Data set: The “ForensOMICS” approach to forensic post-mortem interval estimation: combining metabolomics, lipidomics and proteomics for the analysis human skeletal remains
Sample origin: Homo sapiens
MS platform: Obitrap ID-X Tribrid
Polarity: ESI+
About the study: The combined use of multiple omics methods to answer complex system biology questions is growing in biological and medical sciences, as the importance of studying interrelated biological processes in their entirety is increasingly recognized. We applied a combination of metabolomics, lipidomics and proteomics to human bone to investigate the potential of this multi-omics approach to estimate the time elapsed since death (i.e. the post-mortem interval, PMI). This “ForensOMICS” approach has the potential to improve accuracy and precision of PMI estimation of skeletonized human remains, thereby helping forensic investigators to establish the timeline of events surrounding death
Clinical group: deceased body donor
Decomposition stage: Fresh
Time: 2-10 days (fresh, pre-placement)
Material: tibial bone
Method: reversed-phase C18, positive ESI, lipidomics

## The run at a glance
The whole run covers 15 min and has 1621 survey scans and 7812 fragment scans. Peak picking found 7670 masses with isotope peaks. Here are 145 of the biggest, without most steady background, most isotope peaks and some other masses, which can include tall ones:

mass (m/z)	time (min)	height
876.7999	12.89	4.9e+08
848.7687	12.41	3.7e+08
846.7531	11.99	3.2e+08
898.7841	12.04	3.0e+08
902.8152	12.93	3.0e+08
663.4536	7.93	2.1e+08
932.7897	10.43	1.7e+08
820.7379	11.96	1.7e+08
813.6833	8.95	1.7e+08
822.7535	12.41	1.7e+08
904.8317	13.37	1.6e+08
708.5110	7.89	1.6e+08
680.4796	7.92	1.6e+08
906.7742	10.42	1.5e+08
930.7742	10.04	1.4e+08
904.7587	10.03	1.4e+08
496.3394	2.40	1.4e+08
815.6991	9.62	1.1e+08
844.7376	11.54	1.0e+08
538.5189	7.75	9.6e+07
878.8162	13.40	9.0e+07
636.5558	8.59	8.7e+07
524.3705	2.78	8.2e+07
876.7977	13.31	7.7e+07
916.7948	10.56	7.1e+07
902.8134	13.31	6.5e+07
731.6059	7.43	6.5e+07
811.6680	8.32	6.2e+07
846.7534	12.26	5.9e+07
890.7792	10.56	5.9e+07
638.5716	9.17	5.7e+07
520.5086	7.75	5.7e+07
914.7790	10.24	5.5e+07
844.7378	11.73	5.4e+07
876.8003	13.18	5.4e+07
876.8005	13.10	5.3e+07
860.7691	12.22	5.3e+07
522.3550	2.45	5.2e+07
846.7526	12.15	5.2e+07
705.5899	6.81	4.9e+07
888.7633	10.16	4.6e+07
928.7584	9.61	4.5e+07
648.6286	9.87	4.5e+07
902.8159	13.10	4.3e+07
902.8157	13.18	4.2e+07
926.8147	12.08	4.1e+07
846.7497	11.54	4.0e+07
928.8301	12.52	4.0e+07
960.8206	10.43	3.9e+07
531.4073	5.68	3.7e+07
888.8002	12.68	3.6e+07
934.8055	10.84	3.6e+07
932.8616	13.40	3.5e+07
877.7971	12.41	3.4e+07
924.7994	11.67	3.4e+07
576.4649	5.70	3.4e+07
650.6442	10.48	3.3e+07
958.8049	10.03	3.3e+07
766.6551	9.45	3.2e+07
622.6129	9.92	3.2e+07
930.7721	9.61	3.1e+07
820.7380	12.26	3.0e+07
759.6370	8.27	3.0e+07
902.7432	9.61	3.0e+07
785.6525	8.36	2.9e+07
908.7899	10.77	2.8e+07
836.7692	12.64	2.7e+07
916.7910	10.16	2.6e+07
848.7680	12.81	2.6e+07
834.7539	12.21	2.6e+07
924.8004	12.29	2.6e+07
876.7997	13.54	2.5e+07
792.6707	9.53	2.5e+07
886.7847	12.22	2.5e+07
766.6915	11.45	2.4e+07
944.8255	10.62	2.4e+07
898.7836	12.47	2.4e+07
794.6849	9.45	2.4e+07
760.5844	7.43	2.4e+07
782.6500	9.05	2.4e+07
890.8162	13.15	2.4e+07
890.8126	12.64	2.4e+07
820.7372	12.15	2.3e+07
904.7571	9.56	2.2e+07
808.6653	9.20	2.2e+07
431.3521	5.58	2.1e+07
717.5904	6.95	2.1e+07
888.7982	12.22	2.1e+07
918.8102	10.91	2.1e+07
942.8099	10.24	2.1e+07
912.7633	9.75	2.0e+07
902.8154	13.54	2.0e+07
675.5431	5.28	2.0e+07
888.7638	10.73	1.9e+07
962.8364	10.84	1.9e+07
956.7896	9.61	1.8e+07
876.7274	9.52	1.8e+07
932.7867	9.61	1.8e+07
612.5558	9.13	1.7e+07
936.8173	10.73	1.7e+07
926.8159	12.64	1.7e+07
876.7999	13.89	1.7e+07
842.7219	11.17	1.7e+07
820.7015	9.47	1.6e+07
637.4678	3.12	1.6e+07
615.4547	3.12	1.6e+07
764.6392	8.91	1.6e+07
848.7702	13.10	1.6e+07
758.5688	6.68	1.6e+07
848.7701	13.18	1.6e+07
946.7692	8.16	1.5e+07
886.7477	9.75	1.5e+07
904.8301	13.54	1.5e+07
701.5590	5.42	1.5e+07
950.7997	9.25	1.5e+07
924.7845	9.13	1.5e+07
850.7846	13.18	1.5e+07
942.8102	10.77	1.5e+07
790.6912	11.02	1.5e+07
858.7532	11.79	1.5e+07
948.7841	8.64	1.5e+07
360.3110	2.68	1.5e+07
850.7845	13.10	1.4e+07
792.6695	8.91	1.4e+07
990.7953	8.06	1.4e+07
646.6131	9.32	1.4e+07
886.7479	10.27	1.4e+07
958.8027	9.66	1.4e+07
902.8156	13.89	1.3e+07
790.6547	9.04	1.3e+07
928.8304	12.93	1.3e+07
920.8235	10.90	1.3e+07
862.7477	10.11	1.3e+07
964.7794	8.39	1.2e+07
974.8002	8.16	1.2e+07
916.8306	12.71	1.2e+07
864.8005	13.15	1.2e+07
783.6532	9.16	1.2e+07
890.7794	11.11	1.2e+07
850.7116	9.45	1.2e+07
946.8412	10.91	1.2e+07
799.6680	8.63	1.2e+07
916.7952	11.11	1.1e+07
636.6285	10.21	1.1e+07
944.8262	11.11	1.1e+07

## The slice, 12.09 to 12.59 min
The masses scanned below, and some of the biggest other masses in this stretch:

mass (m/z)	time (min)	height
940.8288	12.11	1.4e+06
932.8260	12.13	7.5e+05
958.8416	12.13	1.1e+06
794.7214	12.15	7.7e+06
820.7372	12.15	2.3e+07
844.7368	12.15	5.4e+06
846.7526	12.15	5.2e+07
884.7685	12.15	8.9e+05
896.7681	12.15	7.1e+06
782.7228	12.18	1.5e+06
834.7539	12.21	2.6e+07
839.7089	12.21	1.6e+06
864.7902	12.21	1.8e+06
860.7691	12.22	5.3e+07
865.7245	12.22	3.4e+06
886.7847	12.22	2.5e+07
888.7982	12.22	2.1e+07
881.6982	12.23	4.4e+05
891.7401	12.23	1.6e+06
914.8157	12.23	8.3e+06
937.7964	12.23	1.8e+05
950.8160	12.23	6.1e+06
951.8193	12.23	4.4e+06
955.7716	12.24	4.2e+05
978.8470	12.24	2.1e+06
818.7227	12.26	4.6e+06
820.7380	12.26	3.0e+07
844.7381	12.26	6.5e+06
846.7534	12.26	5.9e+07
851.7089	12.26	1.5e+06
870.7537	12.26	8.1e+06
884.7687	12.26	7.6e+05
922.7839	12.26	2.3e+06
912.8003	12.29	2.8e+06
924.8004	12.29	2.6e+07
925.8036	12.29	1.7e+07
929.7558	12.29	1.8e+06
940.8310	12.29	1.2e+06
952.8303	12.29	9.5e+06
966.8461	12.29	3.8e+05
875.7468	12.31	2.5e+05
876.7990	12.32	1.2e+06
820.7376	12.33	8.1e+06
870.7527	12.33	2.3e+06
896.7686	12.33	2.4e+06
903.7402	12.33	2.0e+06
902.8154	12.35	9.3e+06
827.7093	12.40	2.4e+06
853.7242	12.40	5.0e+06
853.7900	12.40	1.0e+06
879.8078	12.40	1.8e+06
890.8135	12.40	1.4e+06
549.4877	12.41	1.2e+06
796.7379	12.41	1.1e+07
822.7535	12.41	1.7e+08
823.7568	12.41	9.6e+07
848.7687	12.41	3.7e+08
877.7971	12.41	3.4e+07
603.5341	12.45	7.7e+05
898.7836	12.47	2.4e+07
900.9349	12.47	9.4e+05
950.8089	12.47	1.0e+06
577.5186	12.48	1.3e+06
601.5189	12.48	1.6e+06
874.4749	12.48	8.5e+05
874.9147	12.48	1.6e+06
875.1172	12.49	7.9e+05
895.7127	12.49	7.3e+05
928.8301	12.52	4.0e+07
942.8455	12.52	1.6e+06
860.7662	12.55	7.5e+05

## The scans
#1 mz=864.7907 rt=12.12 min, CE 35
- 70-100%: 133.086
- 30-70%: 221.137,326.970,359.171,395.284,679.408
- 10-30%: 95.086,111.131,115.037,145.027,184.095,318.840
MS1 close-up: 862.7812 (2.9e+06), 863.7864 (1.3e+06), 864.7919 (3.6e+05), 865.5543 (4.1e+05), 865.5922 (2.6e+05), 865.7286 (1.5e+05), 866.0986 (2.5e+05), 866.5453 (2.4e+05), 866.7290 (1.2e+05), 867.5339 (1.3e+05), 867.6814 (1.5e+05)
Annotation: Best ion formula, uncertain: C54H104NO6+. What was isolated is the M+2 isotope of that ion.

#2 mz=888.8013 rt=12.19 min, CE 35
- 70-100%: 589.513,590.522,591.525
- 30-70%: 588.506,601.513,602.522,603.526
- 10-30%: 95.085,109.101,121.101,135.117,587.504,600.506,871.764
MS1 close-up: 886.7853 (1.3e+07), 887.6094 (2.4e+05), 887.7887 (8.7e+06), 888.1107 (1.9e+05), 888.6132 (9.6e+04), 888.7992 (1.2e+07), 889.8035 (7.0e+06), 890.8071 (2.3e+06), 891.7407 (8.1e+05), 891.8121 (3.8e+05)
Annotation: Composition C56H106NO6+; not identified further.

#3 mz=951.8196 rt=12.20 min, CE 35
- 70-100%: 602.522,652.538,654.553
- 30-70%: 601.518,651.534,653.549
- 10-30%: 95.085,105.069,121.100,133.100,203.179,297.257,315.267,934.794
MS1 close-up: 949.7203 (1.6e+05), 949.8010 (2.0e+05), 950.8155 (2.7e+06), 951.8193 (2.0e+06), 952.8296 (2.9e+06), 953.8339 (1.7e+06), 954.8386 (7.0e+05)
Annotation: Composition C61H108NO6+; not identified further. What was isolated is the M+1 isotope of that ion.

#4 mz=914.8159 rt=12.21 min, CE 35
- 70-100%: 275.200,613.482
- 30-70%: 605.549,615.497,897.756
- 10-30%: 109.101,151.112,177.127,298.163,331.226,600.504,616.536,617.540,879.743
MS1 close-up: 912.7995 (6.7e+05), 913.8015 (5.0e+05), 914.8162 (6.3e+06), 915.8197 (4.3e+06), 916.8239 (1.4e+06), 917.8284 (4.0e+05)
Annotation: Best ion formula, uncertain: C58H108NO6+. (p = 0.67).
Peaks: m/z 615.497 C39H67O5+; m/z 605.549 C39H73O4+; m/z 331.226 C21H31O3+; m/z 298.163 C15H24NO5+; m/z 275.200 C18H27O2+; m/z 177.127 C12H17O+; m/z 151.112 C10H15O+; m/z 109.101 C8H13+

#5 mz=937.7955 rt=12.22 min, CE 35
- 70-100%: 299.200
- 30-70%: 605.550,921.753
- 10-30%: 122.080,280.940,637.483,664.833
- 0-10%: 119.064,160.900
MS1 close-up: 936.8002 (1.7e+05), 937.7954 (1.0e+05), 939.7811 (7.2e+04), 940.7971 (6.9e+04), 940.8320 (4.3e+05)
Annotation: Best ion formula, uncertain: C59H105N2O6+. Another ion of the same compound would help confirm this. (p = 0.88).
Peaks: m/z 637.483 C41H65O5+; m/z 605.550 C39H73O4+; m/z 299.200 C20H27O2+; m/z 122.080 C4H12NO3+

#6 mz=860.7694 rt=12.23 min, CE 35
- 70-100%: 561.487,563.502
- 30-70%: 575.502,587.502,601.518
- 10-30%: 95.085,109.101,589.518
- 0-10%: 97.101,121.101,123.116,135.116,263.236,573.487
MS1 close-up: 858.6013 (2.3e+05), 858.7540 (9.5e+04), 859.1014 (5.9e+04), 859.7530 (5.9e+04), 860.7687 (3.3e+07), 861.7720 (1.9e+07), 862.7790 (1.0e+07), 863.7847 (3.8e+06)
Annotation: Level 3: TG 51:3 | C54H98O6 | [M+NH4]+.
Peaks: m/z 601.518 C39H69O4+; m/z 589.518 C38H69O4+; m/z 587.502 C38H67O4+; m/z 575.502 C37H67O4+; m/z 573.487 C37H65O4+; m/z 563.502 C36H67O4+; m/z 561.487 C36H65O4+; m/z 263.236 C18H31O+; m/z 135.116 C10H15+; m/z 123.116 C9H15+; m/z 121.101 C9H13+; m/z 109.101 C8H13+; m/z 97.101 C7H13+; m/z 95.085 C7H11+

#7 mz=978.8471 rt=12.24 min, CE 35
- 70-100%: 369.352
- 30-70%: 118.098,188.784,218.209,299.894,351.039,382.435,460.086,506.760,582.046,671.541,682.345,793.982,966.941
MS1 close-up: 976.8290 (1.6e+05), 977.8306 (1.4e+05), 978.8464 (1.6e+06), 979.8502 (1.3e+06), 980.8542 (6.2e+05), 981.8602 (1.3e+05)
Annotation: Best ion formula, uncertain: C63H112NO6+. Much of the strong signal is not assigned to this ion.

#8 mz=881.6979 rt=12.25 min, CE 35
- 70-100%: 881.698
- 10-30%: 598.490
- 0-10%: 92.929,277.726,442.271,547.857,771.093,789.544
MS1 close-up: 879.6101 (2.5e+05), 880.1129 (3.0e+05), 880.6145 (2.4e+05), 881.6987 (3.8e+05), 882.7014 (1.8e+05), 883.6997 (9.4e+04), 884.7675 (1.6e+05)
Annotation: Elutes with scan 6, and together they fit one molecule, C54H98O6, as [M+NH4]+ there and [M+K]+ here. So this ion is probably C54H98KO6+.

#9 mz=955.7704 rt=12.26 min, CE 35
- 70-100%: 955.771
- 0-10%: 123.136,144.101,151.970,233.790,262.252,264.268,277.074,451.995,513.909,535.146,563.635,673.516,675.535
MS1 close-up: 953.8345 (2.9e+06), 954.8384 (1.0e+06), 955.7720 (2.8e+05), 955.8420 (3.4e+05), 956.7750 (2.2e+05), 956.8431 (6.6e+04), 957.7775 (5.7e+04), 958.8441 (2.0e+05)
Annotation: Best ion formula, uncertain: C61H104NaO6+. This scan alone may not settle the call. The spectrum may be mixed.

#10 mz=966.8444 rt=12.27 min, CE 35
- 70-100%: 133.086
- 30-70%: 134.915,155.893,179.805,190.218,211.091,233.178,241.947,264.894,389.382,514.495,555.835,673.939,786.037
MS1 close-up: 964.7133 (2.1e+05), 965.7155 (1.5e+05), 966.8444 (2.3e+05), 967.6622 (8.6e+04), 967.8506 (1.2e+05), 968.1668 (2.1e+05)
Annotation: Best ion formula, uncertain: C62H112NO6+. This scan alone may not settle the call. Much of the strong signal is not assigned to this ion.

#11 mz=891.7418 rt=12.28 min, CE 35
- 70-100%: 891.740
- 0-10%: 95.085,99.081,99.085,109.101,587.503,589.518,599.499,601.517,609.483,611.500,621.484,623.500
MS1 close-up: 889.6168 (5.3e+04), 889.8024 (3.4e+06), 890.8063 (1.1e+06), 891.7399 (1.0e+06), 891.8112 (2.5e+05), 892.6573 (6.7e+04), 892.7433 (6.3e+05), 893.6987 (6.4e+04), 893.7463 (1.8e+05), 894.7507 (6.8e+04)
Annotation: Best ion formula, uncertain: C56H100NaO6+.
Peaks: m/z 891.740 C56H100NaO6+ precursor; m/z 621.484 C39H66NaO4+; m/z 609.483 C38H66NaO4+; m/z 599.499 C37H68NaO4+; m/z 589.518 C38H69O4+; m/z 587.503 C38H67O4+; m/z 109.101 C8H13+; m/z 99.081 C6H11O+; m/z 95.085 C7H11+

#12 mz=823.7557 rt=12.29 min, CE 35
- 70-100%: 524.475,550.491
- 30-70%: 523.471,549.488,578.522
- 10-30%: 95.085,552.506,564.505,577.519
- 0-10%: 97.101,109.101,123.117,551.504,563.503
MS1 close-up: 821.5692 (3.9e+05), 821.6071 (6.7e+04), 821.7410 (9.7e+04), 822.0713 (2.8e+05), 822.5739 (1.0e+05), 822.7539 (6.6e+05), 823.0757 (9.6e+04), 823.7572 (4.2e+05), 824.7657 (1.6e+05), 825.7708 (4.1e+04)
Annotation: Composition C51H100NO6+; not identified further. What was isolated is the M+1 isotope of that ion.

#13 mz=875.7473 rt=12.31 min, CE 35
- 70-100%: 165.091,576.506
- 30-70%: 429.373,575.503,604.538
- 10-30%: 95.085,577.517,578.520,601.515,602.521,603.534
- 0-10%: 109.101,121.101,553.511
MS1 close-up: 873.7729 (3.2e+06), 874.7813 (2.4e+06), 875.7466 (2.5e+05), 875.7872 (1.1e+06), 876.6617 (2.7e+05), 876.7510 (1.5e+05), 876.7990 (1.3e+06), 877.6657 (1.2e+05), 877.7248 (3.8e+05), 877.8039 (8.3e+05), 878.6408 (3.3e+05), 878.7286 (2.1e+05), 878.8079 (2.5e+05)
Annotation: Small ions: 165.091 C10H13O2+, 121.101 C9H13+, 109.101 C8H13+, 95.085 C7H11+. The spectrum may be mixed.

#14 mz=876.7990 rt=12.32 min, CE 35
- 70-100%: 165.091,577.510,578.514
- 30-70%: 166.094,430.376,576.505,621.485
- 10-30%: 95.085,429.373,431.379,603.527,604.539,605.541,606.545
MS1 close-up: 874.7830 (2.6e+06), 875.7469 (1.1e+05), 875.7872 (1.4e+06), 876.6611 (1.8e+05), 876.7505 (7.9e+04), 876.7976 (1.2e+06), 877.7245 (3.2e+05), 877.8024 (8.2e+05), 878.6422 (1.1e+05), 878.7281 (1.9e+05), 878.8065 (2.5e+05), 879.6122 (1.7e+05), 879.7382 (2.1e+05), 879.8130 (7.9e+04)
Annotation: Best ion formula, uncertain: C55H106NO6+.

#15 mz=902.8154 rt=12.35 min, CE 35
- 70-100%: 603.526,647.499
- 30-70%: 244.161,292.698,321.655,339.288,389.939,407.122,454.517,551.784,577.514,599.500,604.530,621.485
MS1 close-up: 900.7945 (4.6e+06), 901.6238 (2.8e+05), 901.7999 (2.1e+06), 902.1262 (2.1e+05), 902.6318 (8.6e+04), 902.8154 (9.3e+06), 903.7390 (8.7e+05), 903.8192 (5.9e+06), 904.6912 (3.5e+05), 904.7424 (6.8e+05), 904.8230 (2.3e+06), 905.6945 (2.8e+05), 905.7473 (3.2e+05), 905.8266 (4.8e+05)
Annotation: Best ion formula, uncertain: C57H108NO6+. Much of the strong signal is not assigned to this ion.

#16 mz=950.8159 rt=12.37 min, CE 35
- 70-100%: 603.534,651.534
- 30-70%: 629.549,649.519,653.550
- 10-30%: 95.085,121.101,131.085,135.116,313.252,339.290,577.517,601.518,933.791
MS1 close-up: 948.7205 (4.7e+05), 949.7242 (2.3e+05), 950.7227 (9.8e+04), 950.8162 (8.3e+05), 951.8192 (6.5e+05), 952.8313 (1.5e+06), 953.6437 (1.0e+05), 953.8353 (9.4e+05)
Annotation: Likely formula C61H104O6 ([M+NH4]+, ion C61H108NO6+). (p = 0.91). Likely class: Glycerolipids.
Peaks: m/z 933.791 C61H105O6+; m/z 653.550 C43H73O4+; m/z 651.534 C43H71O4+; m/z 649.519 C43H69O4+; m/z 629.549 C41H73O4+; m/z 603.534 C39H71O4+; m/z 601.518 C39H69O4+; m/z 577.517 C37H69O4+; m/z 339.290 C24H37N+•; m/z 313.252 C22H33O+; m/z 135.116 C10H15+; m/z 131.085 C10H11+; m/z 121.101 C9H13+; m/z 95.085 C7H11+

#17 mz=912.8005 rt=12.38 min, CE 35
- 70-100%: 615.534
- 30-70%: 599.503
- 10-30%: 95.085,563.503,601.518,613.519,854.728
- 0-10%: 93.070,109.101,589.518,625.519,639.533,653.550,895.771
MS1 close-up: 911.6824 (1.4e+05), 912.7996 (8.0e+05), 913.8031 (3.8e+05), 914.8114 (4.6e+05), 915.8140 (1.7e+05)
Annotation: Likely formula C58H102O6 ([M+NH4]+, ion C58H106NO6+). (p = 0.97). Likely class: Glycerolipids.
Peaks: m/z 895.771 C58H103O6+; m/z 653.550 C43H73O4+; m/z 639.533 C42H71O4+; m/z 625.519 C41H69O4+; m/z 615.534 C40H71O4+; m/z 613.519 C40H69O4+; m/z 601.518 C39H69O4+; m/z 599.503 C39H67O4+; m/z 589.518 C38H69O4+; m/z 563.503 C36H67O4+; m/z 109.101 C8H13+; m/z 95.085 C7H11+; m/z 93.070 C7H9+

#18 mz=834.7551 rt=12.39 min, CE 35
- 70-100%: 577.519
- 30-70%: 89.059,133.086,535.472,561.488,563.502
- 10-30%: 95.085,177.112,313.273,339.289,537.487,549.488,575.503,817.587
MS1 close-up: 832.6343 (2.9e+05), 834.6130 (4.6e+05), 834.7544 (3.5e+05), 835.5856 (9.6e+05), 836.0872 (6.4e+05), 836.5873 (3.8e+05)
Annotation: Likely formula C52H96O6 ([M+NH4]+, ion C52H100NO6+). (p = 0.97). Likely class: Glycerolipids.
Peaks: m/z 577.519 C37H69O4+; m/z 575.503 C37H67O4+; m/z 563.502 C36H67O4+; m/z 561.488 C36H65O4+; m/z 549.488 C35H65O4+; m/z 537.487 C34H65O4+; m/z 535.472 C34H63O4+; m/z 339.289 C21H39O3+; m/z 313.273 C19H37O3+; m/z 95.085 C7H11+

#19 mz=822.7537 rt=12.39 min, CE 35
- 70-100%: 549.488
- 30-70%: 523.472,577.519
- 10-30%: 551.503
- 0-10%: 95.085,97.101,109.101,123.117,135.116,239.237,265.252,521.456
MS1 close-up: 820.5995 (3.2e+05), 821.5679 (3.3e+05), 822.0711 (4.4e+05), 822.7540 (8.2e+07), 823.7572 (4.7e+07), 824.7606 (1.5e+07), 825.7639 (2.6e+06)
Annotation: [M+NH4]+ of TG 48:1, C51H96O6 (rule-based lipid annotation).
Peaks: m/z 577.519 C37H69O4+; m/z 551.503 C35H67O4+; m/z 549.488 C35H65O4+; m/z 523.472 C33H63O4+; m/z 109.101 C8H13+; m/z 95.085 C7H11+

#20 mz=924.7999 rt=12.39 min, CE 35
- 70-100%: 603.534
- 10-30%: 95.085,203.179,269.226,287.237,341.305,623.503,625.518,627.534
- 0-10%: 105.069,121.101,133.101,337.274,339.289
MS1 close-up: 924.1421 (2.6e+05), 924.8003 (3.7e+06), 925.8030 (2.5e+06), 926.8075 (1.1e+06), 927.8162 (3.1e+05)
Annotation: Likely formula C59H102O6 ([M+NH4]+, ion C59H106NO6+). (p = 0.94). Likely class: Glycerolipids.
Peaks: m/z 627.534 C41H71O4+; m/z 625.518 C41H69O4+; m/z 623.503 C41H67O4+; m/z 603.534 C39H71O4+; m/z 341.305 C21H41O3+; m/z 339.289 C21H39O3+; m/z 337.274 C21H37O3+; m/z 287.237 C20H31O+; m/z 269.226 C20H29+; m/z 203.179 C15H23+; m/z 133.101 C10H13+; m/z 121.101 C9H13+; m/z 105.069 C8H9+; m/z 95.085 C7H11+

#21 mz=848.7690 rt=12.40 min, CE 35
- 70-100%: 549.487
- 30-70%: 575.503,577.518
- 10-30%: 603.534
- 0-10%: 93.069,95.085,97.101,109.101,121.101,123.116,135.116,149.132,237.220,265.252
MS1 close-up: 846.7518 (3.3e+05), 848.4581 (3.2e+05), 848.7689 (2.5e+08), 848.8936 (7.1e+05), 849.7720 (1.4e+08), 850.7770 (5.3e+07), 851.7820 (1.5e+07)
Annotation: Lipid: TG 50:2 (C53H98O6, [M+NH4]+).
Peaks: m/z 603.534 C39H71O4+; m/z 577.518 C37H69O4+; m/z 575.503 C37H67O4+; m/z 549.487 C35H65O4+; m/z 265.252 C18H33O+; m/z 135.116 C10H15+; m/z 121.101 C9H13+; m/z 109.101 C8H13+; m/z 97.101 C7H13+; m/z 95.085 C7H11+

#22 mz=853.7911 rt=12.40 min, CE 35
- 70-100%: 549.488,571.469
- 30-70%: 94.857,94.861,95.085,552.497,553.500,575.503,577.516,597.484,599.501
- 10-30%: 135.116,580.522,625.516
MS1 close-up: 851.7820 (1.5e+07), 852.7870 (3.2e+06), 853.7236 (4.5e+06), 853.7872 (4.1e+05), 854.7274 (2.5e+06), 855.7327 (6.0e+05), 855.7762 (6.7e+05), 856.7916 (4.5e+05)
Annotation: Small ions: 135.116 C10H15+, 95.085 C7H11+. The spectrum may be mixed.

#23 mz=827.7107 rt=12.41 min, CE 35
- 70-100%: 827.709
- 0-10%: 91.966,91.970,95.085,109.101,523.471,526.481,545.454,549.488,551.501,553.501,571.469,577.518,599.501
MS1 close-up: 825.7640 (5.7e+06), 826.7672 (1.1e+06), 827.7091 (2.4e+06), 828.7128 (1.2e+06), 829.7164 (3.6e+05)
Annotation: Elutes with scan 19, and the two masses fit one molecule, C51H96O6, as [M+NH4]+ there and [M+Na]+ here. So this ion is probably C51H96NaO6+.
Peaks: m/z 827.709 C51H96NaO6+ precursor; m/z 599.501 C37H68NaO4+; m/z 577.518 C37H69O4+; m/z 571.469 C35H64NaO4+; m/z 549.488 C35H65O4+; m/z 523.471 C33H63O4+; m/z 109.101 C8H13+; m/z 95.085 C7H11+

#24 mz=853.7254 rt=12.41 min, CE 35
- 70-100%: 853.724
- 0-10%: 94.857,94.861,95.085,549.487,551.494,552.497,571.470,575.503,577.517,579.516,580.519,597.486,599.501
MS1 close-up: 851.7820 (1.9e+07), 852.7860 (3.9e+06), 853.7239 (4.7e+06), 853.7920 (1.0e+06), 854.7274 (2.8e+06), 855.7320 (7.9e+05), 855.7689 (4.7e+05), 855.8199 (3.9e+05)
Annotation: Comes out with scan 21, and the two masses fit one molecule, C53H98O6, as [M+NH4]+ there and [M+Na]+ here. The ion is then C53H98NaO6+.
Peaks: m/z 853.724 C53H98NaO6+ precursor; m/z 580.519 C38H69NaO2+•; m/z 575.503 C37H67O4+; m/z 549.487 C35H65O4+; m/z 95.085 C7H11+

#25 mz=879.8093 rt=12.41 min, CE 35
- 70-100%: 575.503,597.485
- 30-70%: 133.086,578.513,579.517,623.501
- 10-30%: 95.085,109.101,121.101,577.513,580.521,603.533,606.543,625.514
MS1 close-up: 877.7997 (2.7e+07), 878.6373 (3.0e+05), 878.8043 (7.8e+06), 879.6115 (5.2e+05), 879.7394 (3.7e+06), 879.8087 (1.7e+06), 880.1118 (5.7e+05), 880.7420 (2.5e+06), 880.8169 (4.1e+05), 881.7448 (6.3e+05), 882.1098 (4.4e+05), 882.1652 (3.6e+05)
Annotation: Best ion formula, uncertain: C54H107N2O6+. Another ion of the same compound would help confirm this. The spectrum may be mixed.

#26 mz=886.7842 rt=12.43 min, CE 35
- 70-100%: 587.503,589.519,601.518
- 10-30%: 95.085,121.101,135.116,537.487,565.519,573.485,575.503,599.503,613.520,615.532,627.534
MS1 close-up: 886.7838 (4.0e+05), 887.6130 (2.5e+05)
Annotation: triacylglycerol; TG 53:4; C56H100O6; [M+NH4]+. Only the total of carbons and double bonds is known.
Peaks: m/z 627.534 C41H71O4+; m/z 615.532 C40H71O4+; m/z 601.518 C39H69O4+; m/z 599.503 C39H67O4+; m/z 589.519 C38H69O4+; m/z 587.503 C38H67O4+; m/z 575.503 C37H67O4+; m/z 573.485 C37H65O4+; m/z 565.519 C36H69O4+; m/z 537.487 C34H65O4+; m/z 135.116 C10H15+; m/z 121.101 C9H13+; m/z 95.085 C7H11+

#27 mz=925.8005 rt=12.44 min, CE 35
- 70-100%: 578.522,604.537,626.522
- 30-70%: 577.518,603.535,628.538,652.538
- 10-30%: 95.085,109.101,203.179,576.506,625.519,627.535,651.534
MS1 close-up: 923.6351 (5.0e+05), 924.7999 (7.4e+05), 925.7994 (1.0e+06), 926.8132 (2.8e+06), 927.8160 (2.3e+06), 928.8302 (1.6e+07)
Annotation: Composition C59H106NO6+; not identified further. What was isolated is the M+1 isotope of that ion.

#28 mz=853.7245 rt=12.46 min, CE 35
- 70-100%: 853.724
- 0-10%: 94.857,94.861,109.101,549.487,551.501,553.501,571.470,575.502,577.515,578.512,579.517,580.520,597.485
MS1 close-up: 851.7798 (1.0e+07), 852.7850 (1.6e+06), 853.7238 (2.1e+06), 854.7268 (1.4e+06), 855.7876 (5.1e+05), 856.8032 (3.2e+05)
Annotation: Comes out with scan 21, and together they fit one molecule, C53H98O6, as [M+NH4]+ there and [M+Na]+ here. That would make the ion C53H98NaO6+.
Peaks: m/z 853.724 C53H98NaO6+ precursor; m/z 597.485 C37H66NaO4+; m/z 577.515 C35H70NaO4+; m/z 575.502 C37H67O4+; m/z 549.487 C35H65O4+; m/z 109.101 C8H13+

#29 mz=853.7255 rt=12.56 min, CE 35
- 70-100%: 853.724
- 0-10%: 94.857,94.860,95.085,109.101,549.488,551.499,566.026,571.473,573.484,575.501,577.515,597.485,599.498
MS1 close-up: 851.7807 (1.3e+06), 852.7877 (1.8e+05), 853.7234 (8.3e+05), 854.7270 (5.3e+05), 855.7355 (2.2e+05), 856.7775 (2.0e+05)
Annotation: Elutes with scan 21, and together they fit one molecule, C53H98O6, as [M+NH4]+ there and [M+Na]+ here. So this ion is probably C53H98NaO6+.
Peaks: m/z 853.724 C53H98NaO6+ precursor; m/z 599.498 C37H68NaO4+; m/z 597.485 C37H66NaO4+; m/z 573.484 C35H66NaO4+; m/z 551.499 C33H68NaO4+; m/z 549.488 C35H65O4+; m/z 109.101 C8H13+; m/z 95.085 C7H11+

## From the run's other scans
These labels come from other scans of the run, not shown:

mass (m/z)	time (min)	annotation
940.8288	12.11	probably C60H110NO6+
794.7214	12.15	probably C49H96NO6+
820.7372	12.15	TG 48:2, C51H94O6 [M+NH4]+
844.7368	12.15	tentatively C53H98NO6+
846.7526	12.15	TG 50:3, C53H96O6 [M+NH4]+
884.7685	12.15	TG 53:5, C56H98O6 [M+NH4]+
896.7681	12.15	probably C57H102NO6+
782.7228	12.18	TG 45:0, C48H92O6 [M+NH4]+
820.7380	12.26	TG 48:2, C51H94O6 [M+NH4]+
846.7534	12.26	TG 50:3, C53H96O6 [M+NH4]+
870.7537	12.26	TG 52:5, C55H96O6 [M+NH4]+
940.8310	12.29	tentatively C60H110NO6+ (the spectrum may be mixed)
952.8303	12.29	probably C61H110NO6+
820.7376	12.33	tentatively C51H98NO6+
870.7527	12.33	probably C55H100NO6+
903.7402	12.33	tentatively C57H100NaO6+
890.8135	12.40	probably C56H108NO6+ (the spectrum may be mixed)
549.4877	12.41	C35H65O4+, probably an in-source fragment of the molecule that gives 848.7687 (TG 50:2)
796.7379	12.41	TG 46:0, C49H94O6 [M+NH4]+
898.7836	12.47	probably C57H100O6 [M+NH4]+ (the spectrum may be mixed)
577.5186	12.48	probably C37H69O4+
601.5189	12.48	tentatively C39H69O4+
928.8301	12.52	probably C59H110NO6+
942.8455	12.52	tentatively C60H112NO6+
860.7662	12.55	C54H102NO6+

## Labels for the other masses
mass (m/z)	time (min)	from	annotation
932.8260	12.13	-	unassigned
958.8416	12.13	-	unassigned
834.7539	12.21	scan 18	probably C52H96O6 [M+NH4]+
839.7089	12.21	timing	probably [M+Na]+ of the molecule that gives 834.7539 (C52H96O6)
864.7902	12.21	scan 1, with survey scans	probably an isotope peak of 860.7691
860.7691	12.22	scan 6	TG 51:3, C54H98O6 [M+NH4]+
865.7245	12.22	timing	probably [M+Na]+ of the molecule that gives 860.7691 (TG 51:3)
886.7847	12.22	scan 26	TG 53:4, C56H100O6 [M+NH4]+
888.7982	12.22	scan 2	probably C56H106NO6+
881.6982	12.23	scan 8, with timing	probably [M+K]+ of the molecule that gives 860.7691 (TG 51:3)
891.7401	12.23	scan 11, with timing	probably [M+Na]+ of the molecule that gives 886.7847 (TG 53:4)
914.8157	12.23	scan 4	tentatively C58H108NO6+
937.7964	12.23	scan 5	tentatively C59H105N2O6+
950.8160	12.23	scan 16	probably C61H104O6 [M+NH4]+
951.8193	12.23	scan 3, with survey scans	probably an isotope peak of 950.8160
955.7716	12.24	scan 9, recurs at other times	tentatively C61H104NaO6+ (the spectrum may be mixed) (perhaps background, or a peak's tail)
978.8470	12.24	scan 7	tentatively C63H112NO6+ (the spectrum may be mixed)
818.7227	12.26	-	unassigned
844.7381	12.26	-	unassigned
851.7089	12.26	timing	probably [M+Na]+ of the molecule that gives 846.7534 (TG 50:3)
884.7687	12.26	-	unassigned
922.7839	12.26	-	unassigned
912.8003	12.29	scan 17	probably C58H102O6 [M+NH4]+
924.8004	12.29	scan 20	probably C59H102O6 [M+NH4]+
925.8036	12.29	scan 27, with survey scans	probably an isotope peak of 924.8004
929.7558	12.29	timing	probably [M+Na]+ of the molecule that gives 924.8004 (C59H102O6)
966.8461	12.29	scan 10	tentatively C62H112NO6+ (the spectrum may be mixed)
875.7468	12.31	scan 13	unassigned
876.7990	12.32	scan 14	tentatively C55H106NO6+
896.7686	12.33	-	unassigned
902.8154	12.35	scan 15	tentatively C57H108NO6+ (the spectrum may be mixed)
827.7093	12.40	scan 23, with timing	probably [M+Na]+ of the molecule that gives 822.7535 (TG 48:1)
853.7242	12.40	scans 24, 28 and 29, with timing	probably [M+Na]+ of the molecule that gives 848.7687 (TG 50:2)
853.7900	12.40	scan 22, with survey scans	probably an isotope peak of 848.7687
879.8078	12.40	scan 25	tentatively C54H107N2O6+ (the spectrum may be mixed)
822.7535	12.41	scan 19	TG 48:1, C51H96O6 [M+NH4]+
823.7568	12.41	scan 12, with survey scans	probably an isotope peak of 822.7535
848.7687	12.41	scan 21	TG 50:2, C53H98O6 [M+NH4]+
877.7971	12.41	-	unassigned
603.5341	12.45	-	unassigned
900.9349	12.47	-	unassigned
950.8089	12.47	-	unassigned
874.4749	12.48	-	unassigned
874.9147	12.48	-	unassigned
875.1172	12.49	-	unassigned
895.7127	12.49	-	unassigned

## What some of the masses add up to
- At 12.21 min, 2 masses probably come from one molecule, C52H96O6: 834.7539 [M+NH4]+ and 839.7089 [M+Na]+.
- At 12.22 min, 3 masses probably come from one molecule, TG 51:3 (C54H98O6): 860.7691 [M+NH4]+, 865.7245 [M+Na]+ and 881.6982 [M+K]+.
- At 12.22 min, 2 masses probably come from one molecule, TG 53:4 (C56H100O6): 886.7847 [M+NH4]+ and 891.7401 [M+Na]+.
- At 12.26 min, 2 masses probably come from one molecule, TG 50:3 (C53H96O6): 846.7534 [M+NH4]+ and 851.7089 [M+Na]+.
- At 12.29 min, 2 masses probably come from one molecule, C59H102O6: 924.8004 [M+NH4]+ and 929.7558 [M+Na]+.
- At 12.41 min, 3 masses probably come from one molecule, TG 50:2 (C53H98O6): 848.7687 [M+NH4]+, 853.7242 [M+Na]+ and 549.4877 fragment.
- At 12.41 min, 2 masses probably come from one molecule, TG 48:1 (C51H96O6): 822.7535 [M+NH4]+ and 827.7093 [M+Na]+.